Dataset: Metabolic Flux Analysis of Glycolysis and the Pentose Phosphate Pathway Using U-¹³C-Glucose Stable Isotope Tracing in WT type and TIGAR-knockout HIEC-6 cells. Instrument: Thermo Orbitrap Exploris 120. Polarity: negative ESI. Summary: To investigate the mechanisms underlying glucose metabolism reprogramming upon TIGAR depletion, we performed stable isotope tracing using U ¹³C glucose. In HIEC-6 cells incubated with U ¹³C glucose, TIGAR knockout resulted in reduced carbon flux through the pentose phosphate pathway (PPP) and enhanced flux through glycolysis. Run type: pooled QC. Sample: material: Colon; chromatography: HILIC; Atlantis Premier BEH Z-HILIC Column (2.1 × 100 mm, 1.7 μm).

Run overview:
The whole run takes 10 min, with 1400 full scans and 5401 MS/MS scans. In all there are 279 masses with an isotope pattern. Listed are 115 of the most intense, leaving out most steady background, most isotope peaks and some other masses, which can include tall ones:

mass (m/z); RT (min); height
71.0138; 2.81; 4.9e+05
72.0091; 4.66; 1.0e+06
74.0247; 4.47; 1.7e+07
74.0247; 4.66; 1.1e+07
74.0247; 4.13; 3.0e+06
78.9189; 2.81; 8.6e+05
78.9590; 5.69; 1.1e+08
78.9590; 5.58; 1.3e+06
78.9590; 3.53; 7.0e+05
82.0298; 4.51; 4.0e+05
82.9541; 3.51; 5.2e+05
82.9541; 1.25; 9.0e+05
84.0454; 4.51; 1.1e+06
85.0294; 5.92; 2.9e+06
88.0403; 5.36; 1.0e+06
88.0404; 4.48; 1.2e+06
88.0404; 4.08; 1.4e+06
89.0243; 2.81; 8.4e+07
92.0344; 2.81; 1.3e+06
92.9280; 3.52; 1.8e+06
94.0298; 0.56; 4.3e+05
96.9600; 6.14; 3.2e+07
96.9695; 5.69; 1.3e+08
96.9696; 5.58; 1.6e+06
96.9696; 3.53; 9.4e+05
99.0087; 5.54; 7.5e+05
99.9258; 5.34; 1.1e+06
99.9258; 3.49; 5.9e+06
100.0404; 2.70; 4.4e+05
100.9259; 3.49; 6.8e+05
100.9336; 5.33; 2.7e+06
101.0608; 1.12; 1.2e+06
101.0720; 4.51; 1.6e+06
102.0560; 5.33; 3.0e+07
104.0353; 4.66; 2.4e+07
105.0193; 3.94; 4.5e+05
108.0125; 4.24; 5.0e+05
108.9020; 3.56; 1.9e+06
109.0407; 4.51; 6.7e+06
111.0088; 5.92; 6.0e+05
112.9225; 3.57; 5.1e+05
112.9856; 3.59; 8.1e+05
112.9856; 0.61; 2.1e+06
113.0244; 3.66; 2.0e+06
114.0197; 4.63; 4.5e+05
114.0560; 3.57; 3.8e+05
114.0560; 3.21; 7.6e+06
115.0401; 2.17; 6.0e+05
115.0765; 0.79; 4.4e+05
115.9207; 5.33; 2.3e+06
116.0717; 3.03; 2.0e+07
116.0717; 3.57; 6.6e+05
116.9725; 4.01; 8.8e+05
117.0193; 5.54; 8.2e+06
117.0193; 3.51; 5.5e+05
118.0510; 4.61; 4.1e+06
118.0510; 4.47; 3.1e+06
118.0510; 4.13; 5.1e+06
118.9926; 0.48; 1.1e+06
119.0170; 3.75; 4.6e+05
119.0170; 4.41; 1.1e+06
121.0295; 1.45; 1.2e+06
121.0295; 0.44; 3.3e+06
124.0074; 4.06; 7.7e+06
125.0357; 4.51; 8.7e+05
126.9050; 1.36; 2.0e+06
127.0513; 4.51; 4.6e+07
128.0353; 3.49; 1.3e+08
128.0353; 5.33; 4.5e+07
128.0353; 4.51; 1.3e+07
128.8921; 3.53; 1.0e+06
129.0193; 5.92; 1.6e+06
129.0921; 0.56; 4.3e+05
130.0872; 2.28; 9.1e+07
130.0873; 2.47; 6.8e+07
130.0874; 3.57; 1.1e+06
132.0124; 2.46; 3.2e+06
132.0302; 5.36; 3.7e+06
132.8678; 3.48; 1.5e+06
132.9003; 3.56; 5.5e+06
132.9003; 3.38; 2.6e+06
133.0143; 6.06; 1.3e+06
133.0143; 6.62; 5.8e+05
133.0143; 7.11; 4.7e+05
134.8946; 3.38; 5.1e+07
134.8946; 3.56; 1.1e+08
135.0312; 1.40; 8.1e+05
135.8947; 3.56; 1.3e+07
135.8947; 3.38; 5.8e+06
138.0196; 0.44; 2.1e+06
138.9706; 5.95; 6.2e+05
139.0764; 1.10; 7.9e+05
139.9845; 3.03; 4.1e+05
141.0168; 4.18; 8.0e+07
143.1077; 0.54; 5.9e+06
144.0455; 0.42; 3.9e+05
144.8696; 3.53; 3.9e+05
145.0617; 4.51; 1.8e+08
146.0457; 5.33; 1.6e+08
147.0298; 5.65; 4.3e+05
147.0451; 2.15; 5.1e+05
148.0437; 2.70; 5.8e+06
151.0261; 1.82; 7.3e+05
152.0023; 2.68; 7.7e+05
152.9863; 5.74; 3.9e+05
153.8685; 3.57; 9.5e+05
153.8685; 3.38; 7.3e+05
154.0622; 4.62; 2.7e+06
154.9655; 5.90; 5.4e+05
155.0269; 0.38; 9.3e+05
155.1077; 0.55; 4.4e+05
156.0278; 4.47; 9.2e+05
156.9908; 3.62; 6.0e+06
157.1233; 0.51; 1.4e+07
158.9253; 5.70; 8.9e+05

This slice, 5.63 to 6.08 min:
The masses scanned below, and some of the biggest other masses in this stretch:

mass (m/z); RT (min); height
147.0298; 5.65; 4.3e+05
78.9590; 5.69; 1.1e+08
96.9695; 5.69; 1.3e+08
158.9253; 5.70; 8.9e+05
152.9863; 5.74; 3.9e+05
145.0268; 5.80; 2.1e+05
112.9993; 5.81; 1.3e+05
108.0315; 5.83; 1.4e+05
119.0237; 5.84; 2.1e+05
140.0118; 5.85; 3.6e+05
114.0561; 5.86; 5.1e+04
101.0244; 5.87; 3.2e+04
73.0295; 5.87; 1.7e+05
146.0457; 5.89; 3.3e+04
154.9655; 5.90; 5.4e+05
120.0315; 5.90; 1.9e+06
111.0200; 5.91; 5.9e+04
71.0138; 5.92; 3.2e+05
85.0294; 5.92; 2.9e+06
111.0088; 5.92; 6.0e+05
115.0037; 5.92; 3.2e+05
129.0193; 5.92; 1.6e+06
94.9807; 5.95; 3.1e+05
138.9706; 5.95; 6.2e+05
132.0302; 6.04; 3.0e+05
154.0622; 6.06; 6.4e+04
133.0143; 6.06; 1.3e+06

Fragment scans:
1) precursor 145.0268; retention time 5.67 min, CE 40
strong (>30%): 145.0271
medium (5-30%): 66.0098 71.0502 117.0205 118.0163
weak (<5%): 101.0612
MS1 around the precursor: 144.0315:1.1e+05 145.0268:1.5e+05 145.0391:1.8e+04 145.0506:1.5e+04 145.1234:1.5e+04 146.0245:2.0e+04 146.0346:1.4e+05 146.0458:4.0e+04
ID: Ion C5HN6-, likely [M-H]- of C5H2N6; structure open.

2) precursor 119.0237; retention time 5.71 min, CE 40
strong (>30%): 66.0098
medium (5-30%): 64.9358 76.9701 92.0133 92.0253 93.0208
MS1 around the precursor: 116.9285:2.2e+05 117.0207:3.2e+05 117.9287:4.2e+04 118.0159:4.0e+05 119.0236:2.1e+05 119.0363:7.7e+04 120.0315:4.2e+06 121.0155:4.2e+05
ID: Losses from the precursor: HCN to 92.0133.

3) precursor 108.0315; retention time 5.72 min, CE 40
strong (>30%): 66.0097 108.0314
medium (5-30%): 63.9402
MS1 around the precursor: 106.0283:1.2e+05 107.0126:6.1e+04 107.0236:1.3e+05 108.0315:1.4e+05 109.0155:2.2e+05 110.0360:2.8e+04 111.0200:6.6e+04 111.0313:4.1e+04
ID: Ion formula C3H2N5-; adduct and structure open. May be an in-source fragment.

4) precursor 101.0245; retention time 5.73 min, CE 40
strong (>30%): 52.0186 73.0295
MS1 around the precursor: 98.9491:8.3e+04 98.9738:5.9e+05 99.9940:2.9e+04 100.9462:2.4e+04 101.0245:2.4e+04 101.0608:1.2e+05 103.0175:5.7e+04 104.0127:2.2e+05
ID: Ion formula C4H5O3-; adduct and structure open. This scan alone may not settle the call. The spectrum may be mixed.
Fragment ions:
- 73.0295: C3H5O2- loss of CO

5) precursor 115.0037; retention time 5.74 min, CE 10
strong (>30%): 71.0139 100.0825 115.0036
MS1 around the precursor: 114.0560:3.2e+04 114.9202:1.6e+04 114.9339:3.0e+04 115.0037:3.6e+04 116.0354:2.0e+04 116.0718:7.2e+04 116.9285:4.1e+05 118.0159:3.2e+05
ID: Ion C4H3O4-, likely [M-H]- of C4H4O4; structure open. This scan alone may not settle the call. The spectrum may be mixed.
Chance of each structure for C4H4O4 [M-H]-:
- Fumaric acid, O=C(O)C=CC(=O)O (0.14)
- 3-hydroxy-4-oxobut-2-enoic acid, O=CC(O)=CC(=O)O (0.03)
- not listed (0.83)
Fragment ions:
- 115.0036: precursor
- 71.0139: C3H3O2- loss of CO2

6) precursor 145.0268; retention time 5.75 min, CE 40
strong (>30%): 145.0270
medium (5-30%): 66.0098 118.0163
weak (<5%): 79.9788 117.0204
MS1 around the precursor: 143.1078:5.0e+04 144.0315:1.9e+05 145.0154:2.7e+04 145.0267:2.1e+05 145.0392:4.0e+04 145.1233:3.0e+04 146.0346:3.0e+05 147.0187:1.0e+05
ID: Ion C5HN6-, likely [M-H]- of C5H2N6; structure open.

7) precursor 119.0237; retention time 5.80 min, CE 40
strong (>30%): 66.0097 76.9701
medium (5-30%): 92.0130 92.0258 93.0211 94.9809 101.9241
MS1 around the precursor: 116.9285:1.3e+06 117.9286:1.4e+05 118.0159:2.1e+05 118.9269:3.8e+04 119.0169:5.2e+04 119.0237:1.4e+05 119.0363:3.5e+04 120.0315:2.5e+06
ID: No annotation. The spectrum may be mixed.

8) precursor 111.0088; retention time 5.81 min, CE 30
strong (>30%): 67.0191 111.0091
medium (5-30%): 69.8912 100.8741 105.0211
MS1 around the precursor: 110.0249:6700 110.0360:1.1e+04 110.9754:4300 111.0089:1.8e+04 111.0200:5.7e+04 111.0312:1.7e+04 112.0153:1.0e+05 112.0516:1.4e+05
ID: Ion C5H3O3-, likely [M-H]- of C5H4O3; structure open. The spectrum may be mixed.

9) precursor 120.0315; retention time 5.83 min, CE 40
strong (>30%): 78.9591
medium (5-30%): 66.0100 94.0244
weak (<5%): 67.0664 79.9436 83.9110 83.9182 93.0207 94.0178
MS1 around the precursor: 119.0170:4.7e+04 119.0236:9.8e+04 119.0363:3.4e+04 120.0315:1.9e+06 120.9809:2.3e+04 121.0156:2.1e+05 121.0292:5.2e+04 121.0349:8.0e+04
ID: Ion formula C4H2N5-; adduct and structure open. This scan alone may not settle the call. Some main peaks are unassigned, so the spectrum may be mixed.

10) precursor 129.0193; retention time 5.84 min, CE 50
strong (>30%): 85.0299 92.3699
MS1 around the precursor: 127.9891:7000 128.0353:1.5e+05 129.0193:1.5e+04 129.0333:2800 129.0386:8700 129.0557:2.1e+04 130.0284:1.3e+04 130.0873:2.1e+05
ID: Ion formula C5H5O4-; adduct and structure open. Another ion of the same compound would help confirm this. The spectrum may be mixed.
Fragment ions:
- 85.0299: C4H5O2- loss of CO2

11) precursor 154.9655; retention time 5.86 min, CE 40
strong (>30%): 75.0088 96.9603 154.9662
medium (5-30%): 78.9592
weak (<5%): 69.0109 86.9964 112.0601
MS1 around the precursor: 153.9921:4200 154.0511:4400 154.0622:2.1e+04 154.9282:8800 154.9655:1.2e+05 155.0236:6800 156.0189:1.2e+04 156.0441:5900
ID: Likely 2-(sulfooxy)acetic acid, O=C(O)COS(=O)(=O)O (C2H4O6S, [M-H]-). Likely class: Organic sulfuric acids and derivatives.
Chance of each structure for C2H4O6S [M-H]-:
- 2-(sulfooxy)acetic acid, O=C(O)COS(=O)(=O)O (0.79)
- not listed (0.21)
Fragment ions:
- 154.9662: precursor
- 96.9603: HO4S- hydrogen sulfate
- 75.0088: C2H3O3- loss of SO3

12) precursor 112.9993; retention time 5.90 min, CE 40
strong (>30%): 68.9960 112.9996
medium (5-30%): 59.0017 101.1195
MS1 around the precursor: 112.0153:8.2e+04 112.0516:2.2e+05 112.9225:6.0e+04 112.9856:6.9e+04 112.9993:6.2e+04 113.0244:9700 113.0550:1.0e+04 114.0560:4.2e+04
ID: Ion C3HN2O3-, likely [M-H]- of C3H2N2O3; structure open. Some main peaks are unassigned, so the spectrum may be mixed. The spectrum may be mixed.

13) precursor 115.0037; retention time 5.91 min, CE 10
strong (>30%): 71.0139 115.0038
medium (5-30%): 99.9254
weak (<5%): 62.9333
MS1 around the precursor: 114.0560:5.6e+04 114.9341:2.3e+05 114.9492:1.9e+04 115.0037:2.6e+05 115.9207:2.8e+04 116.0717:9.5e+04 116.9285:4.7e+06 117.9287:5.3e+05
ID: Ion formula C4H3O4-; adduct and structure open. May be an in-source fragment.
Fragment ions:
- 115.0038: precursor
- 71.0139: C3H3O2- loss of CO2

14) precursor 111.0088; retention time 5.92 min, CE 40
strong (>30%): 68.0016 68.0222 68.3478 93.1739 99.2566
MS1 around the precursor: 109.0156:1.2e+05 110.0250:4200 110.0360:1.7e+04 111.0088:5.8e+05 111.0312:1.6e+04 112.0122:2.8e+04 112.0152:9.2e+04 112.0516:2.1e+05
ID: Tentative composition C5H3O3-. Some main peaks are unassigned, so the spectrum may be mixed.

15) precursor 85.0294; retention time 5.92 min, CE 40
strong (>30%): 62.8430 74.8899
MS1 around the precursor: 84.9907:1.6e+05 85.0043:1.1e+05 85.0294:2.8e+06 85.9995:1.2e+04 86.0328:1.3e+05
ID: Ion formula C4H5O2-; adduct and structure open. May be an in-source fragment. Some main peaks are unassigned, so the spectrum may be mixed.

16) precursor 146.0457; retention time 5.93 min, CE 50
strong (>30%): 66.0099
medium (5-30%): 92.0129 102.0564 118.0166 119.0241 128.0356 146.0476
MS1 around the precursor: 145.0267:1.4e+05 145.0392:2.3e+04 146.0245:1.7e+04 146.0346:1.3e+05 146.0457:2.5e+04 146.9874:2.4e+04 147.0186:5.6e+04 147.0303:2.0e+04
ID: Ion formula C5H8NO4-; adduct and structure open. The spectrum may be mixed.

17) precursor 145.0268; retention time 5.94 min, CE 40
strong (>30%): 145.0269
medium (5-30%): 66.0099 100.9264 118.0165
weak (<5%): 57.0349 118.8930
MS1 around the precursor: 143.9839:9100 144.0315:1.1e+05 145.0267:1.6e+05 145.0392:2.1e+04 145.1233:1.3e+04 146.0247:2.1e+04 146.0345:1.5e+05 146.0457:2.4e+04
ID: Ion C5HN6-, likely [M-H]- of C5H2N6; structure open.

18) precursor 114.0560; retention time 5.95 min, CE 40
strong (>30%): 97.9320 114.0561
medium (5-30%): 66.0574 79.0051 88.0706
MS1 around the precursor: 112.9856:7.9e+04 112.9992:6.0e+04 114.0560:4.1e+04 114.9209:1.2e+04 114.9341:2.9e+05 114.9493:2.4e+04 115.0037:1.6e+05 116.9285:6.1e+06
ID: Tentative composition C5H8NO2-.

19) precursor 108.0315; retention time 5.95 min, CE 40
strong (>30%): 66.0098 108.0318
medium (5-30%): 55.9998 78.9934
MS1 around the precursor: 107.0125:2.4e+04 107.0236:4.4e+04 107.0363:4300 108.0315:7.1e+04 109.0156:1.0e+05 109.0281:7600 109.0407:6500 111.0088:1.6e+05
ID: Ion C3H2N5-, likely [M-H]- of C3H3N5; structure open.

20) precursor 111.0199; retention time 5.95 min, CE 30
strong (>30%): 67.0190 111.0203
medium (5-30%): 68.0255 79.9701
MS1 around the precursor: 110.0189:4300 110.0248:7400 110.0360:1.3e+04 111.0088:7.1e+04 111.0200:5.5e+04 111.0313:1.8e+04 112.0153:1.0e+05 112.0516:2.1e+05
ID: Ion C4H3N2O2-, likely [M-H]- of C4H4N2O2; structure open. The spectrum may be mixed.

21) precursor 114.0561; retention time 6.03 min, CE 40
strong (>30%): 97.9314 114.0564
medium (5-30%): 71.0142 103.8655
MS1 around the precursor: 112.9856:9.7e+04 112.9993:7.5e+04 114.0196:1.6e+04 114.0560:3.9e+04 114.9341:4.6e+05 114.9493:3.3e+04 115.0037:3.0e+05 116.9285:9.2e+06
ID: Tentative composition C5H8NO2-.

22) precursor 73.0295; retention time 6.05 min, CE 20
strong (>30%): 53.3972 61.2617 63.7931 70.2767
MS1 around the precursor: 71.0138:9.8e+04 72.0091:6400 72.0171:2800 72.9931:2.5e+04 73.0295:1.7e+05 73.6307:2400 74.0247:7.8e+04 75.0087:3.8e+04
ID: Tentative composition C3H5O2-. May be an in-source fragment. Some main peaks are unassigned, so the spectrum may be mixed.

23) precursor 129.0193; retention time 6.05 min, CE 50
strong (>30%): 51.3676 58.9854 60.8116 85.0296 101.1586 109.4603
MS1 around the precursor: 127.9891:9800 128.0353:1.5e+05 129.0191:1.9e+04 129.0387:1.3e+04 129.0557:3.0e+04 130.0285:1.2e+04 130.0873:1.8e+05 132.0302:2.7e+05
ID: Ion formula C5H5O4-; adduct and structure open. Another ion of the same compound would help confirm this. Some main peaks are unassigned, so the spectrum may be mixed. The spectrum may be mixed.

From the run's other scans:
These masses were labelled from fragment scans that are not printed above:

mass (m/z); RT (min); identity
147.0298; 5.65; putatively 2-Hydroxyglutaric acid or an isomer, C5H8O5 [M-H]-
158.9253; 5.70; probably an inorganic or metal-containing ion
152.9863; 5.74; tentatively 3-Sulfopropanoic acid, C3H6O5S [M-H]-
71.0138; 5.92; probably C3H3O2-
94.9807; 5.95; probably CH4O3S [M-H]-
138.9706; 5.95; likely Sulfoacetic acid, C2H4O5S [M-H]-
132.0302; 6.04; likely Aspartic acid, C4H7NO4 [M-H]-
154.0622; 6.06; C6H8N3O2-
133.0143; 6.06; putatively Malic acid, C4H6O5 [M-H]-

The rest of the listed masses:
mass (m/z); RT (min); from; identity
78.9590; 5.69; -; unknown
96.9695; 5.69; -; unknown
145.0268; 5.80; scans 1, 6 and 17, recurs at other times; probably C5H2N6 [M-H]- (perhaps background, or a peak's tail)
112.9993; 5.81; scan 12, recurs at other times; probably C3H2N2O3 [M-H]- (the spectrum may be mixed) (perhaps background, or a peak's tail)
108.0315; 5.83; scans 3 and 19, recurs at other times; probably C3H3N5 [M-H]- (perhaps background, or a peak's tail)
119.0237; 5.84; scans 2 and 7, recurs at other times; unknown (perhaps background, or a peak's tail)
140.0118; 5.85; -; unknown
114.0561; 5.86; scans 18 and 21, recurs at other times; tentatively C5H8NO2- (perhaps background, or a peak's tail)
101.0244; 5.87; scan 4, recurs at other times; probably C4H5O3- (the spectrum may be mixed) (perhaps background, or a peak's tail)
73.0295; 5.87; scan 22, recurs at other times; tentatively C3H5O2- (the spectrum may be mixed) (perhaps background, or a peak's tail)
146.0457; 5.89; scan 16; probably C5H8NO4- (the spectrum may be mixed)
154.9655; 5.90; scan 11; likely 2-(sulfooxy)acetic acid, C2H4O6S [M-H]-
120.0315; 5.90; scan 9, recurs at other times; probably C4H2N5- (the spectrum may be mixed) (perhaps background, or a peak's tail)
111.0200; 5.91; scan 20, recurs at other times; probably C4H4N2O2 [M-H]- (the spectrum may be mixed) (perhaps background, or a peak's tail)
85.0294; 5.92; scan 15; probably C4H5O2- (the spectrum may be mixed)
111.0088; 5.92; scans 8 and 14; probably C5H4O3 [M-H]- (the spectrum may be mixed)
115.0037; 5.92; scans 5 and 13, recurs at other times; probably C4H4O4 [M-H]- (the spectrum may be mixed) (perhaps background, or a peak's tail)
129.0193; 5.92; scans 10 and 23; probably C5H5O4- (the spectrum may be mixed)